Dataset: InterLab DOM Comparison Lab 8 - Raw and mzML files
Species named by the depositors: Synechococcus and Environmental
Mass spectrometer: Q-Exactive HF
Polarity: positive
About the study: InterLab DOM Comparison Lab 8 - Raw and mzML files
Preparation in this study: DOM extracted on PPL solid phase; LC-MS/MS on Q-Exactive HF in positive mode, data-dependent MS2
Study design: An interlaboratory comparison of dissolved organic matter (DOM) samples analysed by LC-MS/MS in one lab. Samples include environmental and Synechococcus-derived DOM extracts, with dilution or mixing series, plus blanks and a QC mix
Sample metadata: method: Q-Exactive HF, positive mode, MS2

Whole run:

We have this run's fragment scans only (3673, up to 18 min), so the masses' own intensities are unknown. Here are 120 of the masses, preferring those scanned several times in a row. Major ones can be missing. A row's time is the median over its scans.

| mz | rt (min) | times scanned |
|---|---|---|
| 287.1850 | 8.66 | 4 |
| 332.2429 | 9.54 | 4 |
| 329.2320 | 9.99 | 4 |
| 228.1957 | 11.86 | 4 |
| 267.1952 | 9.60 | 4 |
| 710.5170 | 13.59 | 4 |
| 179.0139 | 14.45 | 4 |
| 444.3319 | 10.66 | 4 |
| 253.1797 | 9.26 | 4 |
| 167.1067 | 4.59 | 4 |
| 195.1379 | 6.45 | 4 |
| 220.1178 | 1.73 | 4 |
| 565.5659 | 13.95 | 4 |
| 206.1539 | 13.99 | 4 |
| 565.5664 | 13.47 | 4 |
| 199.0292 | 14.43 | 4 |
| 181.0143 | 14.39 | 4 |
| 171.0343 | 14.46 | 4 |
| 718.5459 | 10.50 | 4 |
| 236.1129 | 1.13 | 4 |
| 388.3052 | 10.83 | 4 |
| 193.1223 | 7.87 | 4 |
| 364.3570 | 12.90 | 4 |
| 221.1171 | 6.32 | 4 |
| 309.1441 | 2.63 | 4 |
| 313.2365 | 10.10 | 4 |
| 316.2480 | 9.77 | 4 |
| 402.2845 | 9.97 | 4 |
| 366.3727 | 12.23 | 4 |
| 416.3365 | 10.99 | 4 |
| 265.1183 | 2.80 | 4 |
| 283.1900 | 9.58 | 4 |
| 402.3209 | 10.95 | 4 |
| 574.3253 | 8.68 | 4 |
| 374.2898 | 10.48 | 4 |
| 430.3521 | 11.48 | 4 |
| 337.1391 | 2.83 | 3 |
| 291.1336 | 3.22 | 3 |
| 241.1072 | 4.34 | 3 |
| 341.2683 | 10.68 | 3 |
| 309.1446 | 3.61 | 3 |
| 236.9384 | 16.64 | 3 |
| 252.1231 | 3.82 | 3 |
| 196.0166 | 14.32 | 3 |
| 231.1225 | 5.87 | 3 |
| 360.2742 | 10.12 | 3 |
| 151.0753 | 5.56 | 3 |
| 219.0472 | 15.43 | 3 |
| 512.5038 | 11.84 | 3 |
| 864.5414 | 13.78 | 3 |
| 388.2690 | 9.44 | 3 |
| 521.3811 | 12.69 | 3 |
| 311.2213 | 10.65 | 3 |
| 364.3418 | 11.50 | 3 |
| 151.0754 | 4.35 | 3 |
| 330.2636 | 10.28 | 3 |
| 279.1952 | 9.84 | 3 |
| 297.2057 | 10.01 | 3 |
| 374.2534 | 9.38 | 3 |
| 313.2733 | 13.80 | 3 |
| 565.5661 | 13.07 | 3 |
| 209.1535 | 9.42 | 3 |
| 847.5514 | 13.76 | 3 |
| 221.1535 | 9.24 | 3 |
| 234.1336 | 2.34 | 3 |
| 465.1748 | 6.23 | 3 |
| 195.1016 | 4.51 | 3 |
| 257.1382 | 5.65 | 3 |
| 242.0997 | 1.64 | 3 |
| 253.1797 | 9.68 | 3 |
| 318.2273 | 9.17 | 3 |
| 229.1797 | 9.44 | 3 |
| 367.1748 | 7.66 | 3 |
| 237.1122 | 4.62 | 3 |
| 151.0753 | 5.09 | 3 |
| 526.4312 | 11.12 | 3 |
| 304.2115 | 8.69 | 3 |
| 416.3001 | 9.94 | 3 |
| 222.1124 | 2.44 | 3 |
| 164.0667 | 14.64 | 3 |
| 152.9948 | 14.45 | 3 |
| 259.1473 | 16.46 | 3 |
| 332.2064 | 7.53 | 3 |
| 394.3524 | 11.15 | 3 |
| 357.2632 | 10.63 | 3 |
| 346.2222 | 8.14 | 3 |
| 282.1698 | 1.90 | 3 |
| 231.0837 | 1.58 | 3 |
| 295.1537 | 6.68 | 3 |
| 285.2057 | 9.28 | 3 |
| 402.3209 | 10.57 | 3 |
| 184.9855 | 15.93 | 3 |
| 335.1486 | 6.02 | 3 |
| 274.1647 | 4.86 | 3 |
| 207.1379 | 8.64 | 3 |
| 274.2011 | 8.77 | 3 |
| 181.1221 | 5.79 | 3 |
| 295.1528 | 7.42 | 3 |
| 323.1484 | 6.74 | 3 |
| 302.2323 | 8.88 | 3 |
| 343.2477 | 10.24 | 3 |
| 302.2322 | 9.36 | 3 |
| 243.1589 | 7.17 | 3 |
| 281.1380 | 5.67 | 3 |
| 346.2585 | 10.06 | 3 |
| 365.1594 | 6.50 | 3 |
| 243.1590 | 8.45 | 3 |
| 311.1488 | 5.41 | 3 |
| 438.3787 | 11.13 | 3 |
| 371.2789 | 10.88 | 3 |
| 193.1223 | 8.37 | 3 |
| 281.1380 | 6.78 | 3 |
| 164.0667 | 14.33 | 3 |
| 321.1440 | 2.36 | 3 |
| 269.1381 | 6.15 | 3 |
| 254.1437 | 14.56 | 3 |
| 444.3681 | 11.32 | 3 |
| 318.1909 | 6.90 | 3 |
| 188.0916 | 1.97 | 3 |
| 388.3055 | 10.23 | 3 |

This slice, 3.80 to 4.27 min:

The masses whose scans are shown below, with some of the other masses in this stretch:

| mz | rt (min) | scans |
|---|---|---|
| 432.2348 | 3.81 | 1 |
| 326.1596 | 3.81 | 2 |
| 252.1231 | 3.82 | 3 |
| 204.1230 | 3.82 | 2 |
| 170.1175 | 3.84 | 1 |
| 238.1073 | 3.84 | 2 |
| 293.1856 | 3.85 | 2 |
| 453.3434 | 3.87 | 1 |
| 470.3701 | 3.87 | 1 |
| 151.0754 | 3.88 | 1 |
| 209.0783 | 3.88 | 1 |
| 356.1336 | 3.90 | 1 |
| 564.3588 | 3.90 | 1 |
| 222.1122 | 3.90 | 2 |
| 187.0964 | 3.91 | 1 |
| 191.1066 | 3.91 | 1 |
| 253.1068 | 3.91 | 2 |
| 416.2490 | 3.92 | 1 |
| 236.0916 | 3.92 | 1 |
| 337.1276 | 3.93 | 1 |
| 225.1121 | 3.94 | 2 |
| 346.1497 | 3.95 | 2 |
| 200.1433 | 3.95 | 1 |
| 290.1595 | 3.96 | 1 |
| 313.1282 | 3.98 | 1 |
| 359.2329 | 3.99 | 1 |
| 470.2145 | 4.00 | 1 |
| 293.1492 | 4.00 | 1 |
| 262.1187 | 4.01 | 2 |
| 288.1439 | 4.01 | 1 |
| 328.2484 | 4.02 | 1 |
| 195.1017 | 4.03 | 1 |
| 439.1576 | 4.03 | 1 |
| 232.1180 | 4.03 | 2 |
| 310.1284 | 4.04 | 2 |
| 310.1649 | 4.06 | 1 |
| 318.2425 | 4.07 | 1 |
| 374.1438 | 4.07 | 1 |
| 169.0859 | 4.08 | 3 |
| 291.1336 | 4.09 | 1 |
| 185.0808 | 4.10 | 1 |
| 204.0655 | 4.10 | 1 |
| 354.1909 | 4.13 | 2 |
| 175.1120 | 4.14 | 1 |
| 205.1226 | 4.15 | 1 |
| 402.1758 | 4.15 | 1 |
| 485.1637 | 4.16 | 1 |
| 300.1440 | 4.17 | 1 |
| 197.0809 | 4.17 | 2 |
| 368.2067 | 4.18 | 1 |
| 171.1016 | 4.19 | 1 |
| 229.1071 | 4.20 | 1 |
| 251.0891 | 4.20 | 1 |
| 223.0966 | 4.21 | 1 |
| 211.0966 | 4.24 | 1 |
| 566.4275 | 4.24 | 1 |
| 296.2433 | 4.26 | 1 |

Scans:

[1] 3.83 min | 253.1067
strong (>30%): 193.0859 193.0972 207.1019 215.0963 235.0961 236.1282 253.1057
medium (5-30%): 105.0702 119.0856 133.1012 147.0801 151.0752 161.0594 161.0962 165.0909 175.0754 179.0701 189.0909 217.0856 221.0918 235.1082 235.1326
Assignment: Neutral losses: H2O to 235.0961, CH2O2 to 207.1019, C2H4O2 to 193.0859, CH2O2 + H2O to 189.0909. Small ions: 133.1012 C10H13+, 119.0856 C9H11+, 105.0702 C8H9+.

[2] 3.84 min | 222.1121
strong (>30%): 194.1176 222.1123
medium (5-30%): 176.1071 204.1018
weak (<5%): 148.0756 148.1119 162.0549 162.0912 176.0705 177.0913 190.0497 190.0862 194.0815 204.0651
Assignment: Likely formula C12H15NO3 ([M+H]+, ion C12H16NO3+). Confidence 0.74.
Peak formulas, by exact mass:
148.0756: C9H10NO+
148.1119: C10H14N+
162.0549: C9H8NO2+
162.0912: C10H12NO+
176.0705: C10H10NO2+
176.1071: C11H14NO+
177.0913: C11H13O2+
190.0862: C11H12NO2+
194.0815: C10H12NO3+
194.1176: C11H16NO2+
204.1018: C12H14NO2+
222.1123: precursor

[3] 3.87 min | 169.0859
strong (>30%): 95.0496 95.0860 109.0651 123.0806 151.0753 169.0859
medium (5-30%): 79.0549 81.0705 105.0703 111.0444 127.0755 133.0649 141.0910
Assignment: Composition C9H13O3+; not identified further. Confidence 1.00.
Peak formulas, by exact mass:
79.0549: C6H7+
81.0705: C6H9+
95.0496: C6H7O+
95.0860: C7H11+
105.0703: C8H9+
109.0651: C7H9O+
111.0444: C6H7O2+
123.0806: C8H11O+
127.0755: C7H11O2+
133.0649: C9H9O+
141.0910: C8H13O2+
151.0753: C9H11O2+
169.0859: precursor

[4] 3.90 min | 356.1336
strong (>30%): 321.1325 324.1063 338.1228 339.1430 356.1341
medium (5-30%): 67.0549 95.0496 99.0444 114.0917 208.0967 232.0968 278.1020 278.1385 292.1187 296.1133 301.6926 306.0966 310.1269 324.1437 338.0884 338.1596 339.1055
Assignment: Neutral losses: C2H4O2 to 296.1133, CH2O2 + H2O to 292.1187. Small ions: 114.0917 C6H12NO+, 99.0444 C5H7O2+, 95.0496 C6H7O+, 67.0549 C5H7+.

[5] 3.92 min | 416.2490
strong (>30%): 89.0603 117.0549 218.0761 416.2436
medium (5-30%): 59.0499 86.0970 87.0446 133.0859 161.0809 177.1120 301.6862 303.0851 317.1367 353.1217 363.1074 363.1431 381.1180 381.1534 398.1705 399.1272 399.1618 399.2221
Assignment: Small ions: 133.0859 C6H13O3+, 117.0549 C5H9O3+, 89.0603 C4H9O2+, 87.0446 C4H7O2+, 86.0970 C5H12N+. Often a marker: 133.0859 (polyethylene glycol unit), 89.0603 (polyethylene glycol unit); isomers are possible.

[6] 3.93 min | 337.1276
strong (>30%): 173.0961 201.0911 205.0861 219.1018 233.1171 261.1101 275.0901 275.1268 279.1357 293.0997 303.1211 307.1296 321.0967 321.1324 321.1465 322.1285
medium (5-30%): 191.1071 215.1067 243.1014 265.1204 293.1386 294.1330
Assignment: Best ion formula, uncertain: C17H21O7+. Another ion of the same compound would help confirm this. Confidence 0.81.
Peak formulas, by exact mass:
173.0961: C12H13O+
191.1071: C12H15O2+
201.0911: C13H13O2+
205.0861: C12H13O3+
215.1067: C14H15O2+
219.1018: C13H15O3+
233.1171: C14H17O3+
243.1014: C15H15O3+
293.1386: C16H21O5+
321.0967: C16H17O7+

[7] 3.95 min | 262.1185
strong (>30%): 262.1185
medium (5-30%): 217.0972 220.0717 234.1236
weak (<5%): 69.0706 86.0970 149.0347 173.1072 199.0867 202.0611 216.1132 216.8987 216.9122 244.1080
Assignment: Putatively Imazapyr (C13H15N3O3, [M+H]+): CC(C)C1(C)N=C(c2ncccc2C(=O)O)NC1=O Stereochemistry is not determined.
Peak formulas, by exact mass:
69.0706: C5H9+
86.0970: C5H12N+
149.0347: C7H5N2O2+
173.1072: C11H13N2+
199.0867: C12H11N2O+
202.0611: C10H8N3O2+
216.1132: C12H14N3O+
217.0972: C12H13N2O2+
220.0717: C10H10N3O3+
234.1236: C12H16N3O2+
244.1080: C13H14N3O2+
262.1185: precursor

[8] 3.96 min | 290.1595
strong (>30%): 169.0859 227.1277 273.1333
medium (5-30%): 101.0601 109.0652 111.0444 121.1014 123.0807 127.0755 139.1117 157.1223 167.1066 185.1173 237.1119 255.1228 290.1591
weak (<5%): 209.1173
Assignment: Likely formula C13H20O6 ([M+NH4]+, ion C13H24NO6+). Confidence 0.92.
Peak formulas, by exact mass:
101.0601: C5H9O2+
109.0652: C7H9O+
111.0444: C6H7O2+
121.1014: C9H13+
123.0807: C8H11O+
127.0755: C7H11O2+
139.1117: C9H15O+
157.1223: C9H17O2+
167.1066: C10H15O2+
169.0859: C9H13O3+
185.1173: C10H17O3+
209.1173: C12H17O3+
227.1277: C12H19O4+
237.1119: C13H17O4+
255.1228: C13H19O5+
273.1333: C13H21O6+
290.1591: precursor
Candidates for C13H20O6 [M+NH4]+, with the chance of each:
6,8-dioxotridecanedioic acid, O=C(O)CCCCC(=O)CC(=O)CCCCC(=O)O (0.05)
CCC1CC(=O)OC(C)CC(=O)OC(C)CC(=O)O1 (0.03)
CC(C)(CC(=O)CC(=O)CC(C)(C)C(=O)O)C(=O)O (in silico) (0.03)
not listed (0.89)

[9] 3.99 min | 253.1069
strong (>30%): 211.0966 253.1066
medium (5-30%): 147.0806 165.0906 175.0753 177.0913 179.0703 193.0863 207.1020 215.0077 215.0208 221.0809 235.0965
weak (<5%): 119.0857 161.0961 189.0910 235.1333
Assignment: Composition C13H17O5+; not identified further. Confidence 1.00.
Peak formulas, by exact mass:
119.0857: C9H11+
147.0806: C10H11O+
161.0961: C11H13O+
165.0906: C10H13O2+
175.0753: C11H11O2+
177.0913: C11H13O2+
179.0703: C10H11O3+
189.0910: C12H13O2+
193.0863: C11H13O3+
207.1020: C12H15O3+
211.0966: C11H15O4+
221.0809: C12H13O4+
235.0965: C13H15O4+
253.1066: precursor

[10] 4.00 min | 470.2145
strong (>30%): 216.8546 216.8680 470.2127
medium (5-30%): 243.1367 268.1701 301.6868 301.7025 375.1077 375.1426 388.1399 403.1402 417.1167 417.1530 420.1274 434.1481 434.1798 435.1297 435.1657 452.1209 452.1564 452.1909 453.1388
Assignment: Not annotated.

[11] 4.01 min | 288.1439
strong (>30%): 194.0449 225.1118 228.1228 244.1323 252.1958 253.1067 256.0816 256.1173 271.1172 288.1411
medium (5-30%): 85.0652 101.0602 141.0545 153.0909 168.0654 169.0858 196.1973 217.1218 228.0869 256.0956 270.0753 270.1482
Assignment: Best ion formula, uncertain: C13H22NO6+. This scan alone may not settle the call. Confidence 0.81.
Peak formulas, by exact mass:
85.0652: C5H9O+
101.0602: C5H9O2+
141.0545: C7H9O3+
153.0909: C9H13O2+
168.0654: C8H10NO3+
169.0858: C9H13O3+
225.1118: C12H17O4+
228.0869: C10H14NO5+
228.1228: C11H18NO4+
253.1067: C13H17O5+
256.0956: C12H16O6+•
271.1172: C13H19O6+

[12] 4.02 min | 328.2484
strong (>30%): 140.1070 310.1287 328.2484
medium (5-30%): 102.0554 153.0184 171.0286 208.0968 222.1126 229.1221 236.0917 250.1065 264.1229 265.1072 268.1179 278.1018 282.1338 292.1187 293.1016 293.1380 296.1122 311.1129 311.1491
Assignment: Small ions: 140.1070 C8H14NO+, 102.0554 C4H8NO2+.

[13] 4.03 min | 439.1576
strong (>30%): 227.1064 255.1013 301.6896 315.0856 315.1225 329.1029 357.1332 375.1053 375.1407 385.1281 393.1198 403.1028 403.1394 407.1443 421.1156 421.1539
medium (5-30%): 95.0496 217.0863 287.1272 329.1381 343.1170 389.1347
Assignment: Best ion formula, uncertain: C19H28NaO10+.

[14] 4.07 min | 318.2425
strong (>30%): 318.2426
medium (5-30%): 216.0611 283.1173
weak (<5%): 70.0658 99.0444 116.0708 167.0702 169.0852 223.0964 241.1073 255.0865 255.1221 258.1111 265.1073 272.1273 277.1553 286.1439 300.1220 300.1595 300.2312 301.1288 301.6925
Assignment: Composition C20H32NO2+; not identified further. This scan alone may not settle the call.

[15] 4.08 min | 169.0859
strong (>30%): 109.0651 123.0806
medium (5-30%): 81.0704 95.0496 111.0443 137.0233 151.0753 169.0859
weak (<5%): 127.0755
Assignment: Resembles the [M+H-H2O]+ spectrum of Vanylglycol (COc1cc(C(O)CO)ccc1O, m/z 167.0703); the precursor differs by +H2. 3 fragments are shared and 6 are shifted. That gives C9H13O3+. The formula is firmer than the structure.
Peak formulas, by exact mass:
81.0704: C6H9+
95.0496: C6H7O+
109.0651: C7H9O+
111.0443: C6H7O2+
123.0806: C8H11O+
127.0755: C7H11O2+
151.0753: C9H11O2+
169.0859: precursor

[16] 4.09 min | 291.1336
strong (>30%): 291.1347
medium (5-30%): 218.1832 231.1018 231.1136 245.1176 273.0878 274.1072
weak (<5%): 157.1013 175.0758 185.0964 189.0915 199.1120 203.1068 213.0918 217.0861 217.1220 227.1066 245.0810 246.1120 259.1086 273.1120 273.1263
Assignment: Likely formula C15H18N2O4 ([M+H]+, ion C15H19N2O4+). Confidence 0.84.
Peak formulas, by exact mass:
157.1013: C12H13+
175.0758: C11H11O2+
185.0964: C13H13O+
189.0915: C12H13O2+
199.1120: C14H15O+
203.1068: C13H15O2+
213.0918: C14H13O2+
217.0861: C13H13O3+
217.1220: C14H17O2+
231.1018: C14H15O3+
231.1136: C13H15N2O2+
245.0810: C14H13O4+
259.1086: C14H15N2O3+
274.1072: C15H16NO4+
291.1347: precursor

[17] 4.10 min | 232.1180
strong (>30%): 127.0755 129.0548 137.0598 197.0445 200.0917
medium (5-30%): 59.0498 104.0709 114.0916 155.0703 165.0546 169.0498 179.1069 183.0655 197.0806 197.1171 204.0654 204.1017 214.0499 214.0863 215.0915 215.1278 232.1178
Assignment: Composition C10H18NO5+; not identified further. Confidence 1.00.
Peak formulas, by exact mass:
59.0498: C3H7O+
127.0755: C7H11O2+
129.0548: C6H9O3+
137.0598: C8H9O2+
155.0703: C8H11O3+
165.0546: C9H9O3+
169.0498: C8H9O4+
183.0655: C9H11O4+
197.0806: C10H13O4+
200.0917: C9H14NO4+
215.0915: C10H15O5+
232.1178: precursor

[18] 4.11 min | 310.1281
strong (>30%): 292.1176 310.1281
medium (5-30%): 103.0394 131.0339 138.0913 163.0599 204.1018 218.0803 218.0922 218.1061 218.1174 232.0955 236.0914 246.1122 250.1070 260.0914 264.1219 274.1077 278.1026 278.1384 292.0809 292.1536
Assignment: Likely formula C15H19NO6 ([M+H]+, ion C15H20NO6+). Confidence 0.76.
Peak formulas, by exact mass:
103.0394: C4H7O3+
131.0339: C5H7O4+
138.0913: C8H12NO+
163.0599: C6H11O5+
204.1018: C12H14NO2+
218.1174: C13H16NO2+
236.0914: C12H14NO4+
246.1122: C14H16NO3+
250.1070: C13H16NO4+
260.0914: C14H14NO4+
274.1077: C15H16NO4+
278.1026: C14H16NO5+
310.1281: precursor

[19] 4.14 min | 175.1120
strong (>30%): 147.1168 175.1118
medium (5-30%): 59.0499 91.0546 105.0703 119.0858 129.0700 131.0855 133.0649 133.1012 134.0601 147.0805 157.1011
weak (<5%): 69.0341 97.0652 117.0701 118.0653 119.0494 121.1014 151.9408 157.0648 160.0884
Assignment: Composition C12H15O+; not identified further. Confidence 0.98.
Peak formulas, by exact mass:
59.0499: C3H7O+
69.0341: C4H5O+
91.0546: C7H7+
97.0652: C6H9O+
105.0703: C8H9+
117.0701: C9H9+
119.0494: C8H7O+
119.0858: C9H11+
121.1014: C9H13+
129.0700: C10H9+
131.0855: C10H11+
133.0649: C9H9O+
133.1012: C10H13+
147.0805: C10H11O+
147.1168: C11H15+
157.1011: C12H13+
175.1118: precursor

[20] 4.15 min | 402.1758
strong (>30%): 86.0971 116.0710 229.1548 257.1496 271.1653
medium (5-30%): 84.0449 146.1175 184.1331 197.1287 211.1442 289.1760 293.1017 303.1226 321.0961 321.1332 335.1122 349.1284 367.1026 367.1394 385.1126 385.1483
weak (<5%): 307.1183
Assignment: Best ion formula, uncertain: C18H28NO9+. This scan alone may not settle the call.

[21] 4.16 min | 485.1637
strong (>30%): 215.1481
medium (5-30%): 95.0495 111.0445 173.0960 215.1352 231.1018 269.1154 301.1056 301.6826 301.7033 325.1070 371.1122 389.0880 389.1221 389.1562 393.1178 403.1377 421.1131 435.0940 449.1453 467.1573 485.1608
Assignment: Small ions: 111.0445 C6H7O2+, 95.0495 C6H7O+.

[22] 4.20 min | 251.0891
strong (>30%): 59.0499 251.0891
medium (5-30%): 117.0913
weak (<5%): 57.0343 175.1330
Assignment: Best ion formula, uncertain: C11H16NaO5+. Another ion of the same compound would help confirm this. Confidence 0.83.
Peak formulas, by exact mass:
57.0343: C3H5O+
59.0499: C3H7O+
117.0913: C6H13O2+
251.0891: precursor

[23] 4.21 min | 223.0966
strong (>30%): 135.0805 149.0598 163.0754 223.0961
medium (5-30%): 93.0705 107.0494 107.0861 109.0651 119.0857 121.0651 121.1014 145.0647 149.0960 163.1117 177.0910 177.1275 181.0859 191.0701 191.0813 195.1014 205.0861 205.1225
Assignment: Composition C12H15O4+; not identified further. Confidence 1.00.
Peak formulas, by exact mass:
93.0705: C7H9+
107.0494: C7H7O+
107.0861: C8H11+
109.0651: C7H9O+
119.0857: C9H11+
121.0651: C8H9O+
121.1014: C9H13+
135.0805: C9H11O+
145.0647: C10H9O+
149.0598: C9H9O2+
149.0960: C10H13O+
163.0754: C10H11O2+
177.0910: C11H13O2+
181.0859: C10H13O3+
191.0701: C11H11O3+
195.1014: C11H15O3+
205.0861: C12H13O3+
223.0961: precursor

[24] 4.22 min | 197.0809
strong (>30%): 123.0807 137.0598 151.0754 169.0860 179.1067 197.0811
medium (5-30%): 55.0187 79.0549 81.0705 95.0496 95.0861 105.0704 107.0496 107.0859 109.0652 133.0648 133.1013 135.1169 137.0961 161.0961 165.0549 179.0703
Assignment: Composition C10H13O4+; not identified further. Confidence 1.00.
Peak formulas, by exact mass:
55.0187: C3H3O+
79.0549: C6H7+
81.0705: C6H9+
95.0496: C6H7O+
95.0861: C7H11+
105.0704: C8H9+
107.0496: C7H7O+
107.0859: C8H11+
109.0652: C7H9O+
123.0807: C8H11O+
133.0648: C9H9O+
137.0598: C8H9O2+
151.0754: C9H11O2+
165.0549: C9H9O3+
169.0860: C9H13O3+
179.0703: C10H11O3+
197.0811: precursor

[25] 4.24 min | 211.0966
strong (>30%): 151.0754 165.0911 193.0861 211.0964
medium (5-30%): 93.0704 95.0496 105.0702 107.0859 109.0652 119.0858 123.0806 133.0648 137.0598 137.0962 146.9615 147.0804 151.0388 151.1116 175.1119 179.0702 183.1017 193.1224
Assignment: Composition C11H15O4+; not identified further. Confidence 1.00.
Peak formulas, by exact mass:
93.0704: C7H9+
95.0496: C6H7O+
105.0702: C8H9+
107.0859: C8H11+
109.0652: C7H9O+
119.0858: C9H11+
123.0806: C8H11O+
133.0648: C9H9O+
137.0598: C8H9O2+
137.0962: C9H13O+
147.0804: C10H11O+
151.0388: C8H7O3+
151.0754: C9H11O2+
165.0911: C10H13O2+
179.0702: C10H11O3+
183.1017: C10H15O3+
193.0861: C11H13O3+
211.0964: precursor

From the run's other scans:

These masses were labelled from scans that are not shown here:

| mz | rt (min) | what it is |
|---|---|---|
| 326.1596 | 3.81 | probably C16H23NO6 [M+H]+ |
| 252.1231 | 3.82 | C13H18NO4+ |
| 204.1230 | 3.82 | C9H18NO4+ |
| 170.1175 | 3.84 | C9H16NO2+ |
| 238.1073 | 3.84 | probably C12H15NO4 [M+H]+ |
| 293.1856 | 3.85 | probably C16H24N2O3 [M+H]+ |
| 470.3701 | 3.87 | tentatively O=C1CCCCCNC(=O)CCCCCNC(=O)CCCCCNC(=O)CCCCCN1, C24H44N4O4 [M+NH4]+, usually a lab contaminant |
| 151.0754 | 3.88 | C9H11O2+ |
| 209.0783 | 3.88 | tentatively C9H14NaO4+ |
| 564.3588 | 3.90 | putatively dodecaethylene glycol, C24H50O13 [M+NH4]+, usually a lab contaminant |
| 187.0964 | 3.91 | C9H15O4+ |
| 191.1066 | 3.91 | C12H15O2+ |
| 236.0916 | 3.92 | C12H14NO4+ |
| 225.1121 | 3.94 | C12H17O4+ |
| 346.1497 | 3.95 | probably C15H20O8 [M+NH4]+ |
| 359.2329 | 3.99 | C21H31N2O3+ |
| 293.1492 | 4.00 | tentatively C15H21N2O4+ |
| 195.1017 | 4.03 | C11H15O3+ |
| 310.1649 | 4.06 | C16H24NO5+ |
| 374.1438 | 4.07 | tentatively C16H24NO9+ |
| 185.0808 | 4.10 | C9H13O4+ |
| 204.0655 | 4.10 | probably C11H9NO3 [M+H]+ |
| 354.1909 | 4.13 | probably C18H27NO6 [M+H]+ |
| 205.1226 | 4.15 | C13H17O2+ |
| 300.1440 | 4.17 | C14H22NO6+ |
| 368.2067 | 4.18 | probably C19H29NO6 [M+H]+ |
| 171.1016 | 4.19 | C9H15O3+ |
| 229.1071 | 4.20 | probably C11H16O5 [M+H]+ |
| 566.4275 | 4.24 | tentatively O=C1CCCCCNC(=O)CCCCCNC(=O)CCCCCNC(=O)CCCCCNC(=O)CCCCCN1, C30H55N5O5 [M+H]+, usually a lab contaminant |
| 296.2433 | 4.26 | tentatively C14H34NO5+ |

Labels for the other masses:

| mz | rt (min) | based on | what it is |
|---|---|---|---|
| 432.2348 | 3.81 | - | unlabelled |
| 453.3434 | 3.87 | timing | probably [M+H]+ of the molecule that gives 470.3701 (tentatively O=C1CCCCCNC(=O)CCCCCNC(=O)CCCCCNC(=O)CCCCCN1), usually a lab contaminant |
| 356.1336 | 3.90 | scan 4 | unlabelled |
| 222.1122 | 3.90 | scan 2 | probably C12H15NO3 [M+H]+ |
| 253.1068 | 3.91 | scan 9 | C13H17O5+ |
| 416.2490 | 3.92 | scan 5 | unlabelled |
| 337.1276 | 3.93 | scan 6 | tentatively C17H21O7+ |
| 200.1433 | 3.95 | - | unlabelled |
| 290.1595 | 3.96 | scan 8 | probably C13H20O6 [M+NH4]+ |
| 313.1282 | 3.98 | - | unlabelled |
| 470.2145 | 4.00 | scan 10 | unlabelled |
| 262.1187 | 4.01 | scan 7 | putatively Imazapyr, C13H15N3O3 [M+H]+ |
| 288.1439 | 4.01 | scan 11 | tentatively C13H22NO6+ |
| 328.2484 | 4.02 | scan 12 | unlabelled |
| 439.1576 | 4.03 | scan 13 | tentatively C19H28NaO10+ |
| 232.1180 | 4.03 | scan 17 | C10H18NO5+ |
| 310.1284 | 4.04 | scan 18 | probably C15H19NO6 [M+H]+ |
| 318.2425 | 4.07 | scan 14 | probably C20H32NO2+ |
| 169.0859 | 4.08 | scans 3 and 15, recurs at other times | C9H13O3+ (perhaps background, or a peak's tail) |
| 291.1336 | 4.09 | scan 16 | probably C15H18N2O4 [M+H]+ |
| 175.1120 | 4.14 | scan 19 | C12H15O+ |
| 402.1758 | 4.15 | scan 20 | tentatively C18H28NO9+ |
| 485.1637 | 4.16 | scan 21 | unlabelled |
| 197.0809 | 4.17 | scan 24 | C10H13O4+ |
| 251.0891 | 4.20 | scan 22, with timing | probably [M+Na]+ of the molecule that gives 229.1071 (C11H16O5) |
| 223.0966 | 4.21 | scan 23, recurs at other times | C12H15O4+ (perhaps background, or a peak's tail) |
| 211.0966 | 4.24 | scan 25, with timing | probably [M+H-H2O]+ of the molecule that gives 229.1071 (C11H16O5) |

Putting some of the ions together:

- At 3.87 min, 2 masses probably come from one molecule, tentatively O=C1CCCCCNC(=O)CCCCCNC(=O)CCCCCNC(=O)CCCCCN1 (C24H44N4O4), usually a lab contaminant: 470.3701 [M+NH4]+ and 453.3434 [M+H]+.
- At 4.20 min, 3 masses probably come from one molecule, C11H16O5: 229.1071 [M+H]+, 251.0891 [M+Na]+ and 211.0966 [M+H-H2O]+.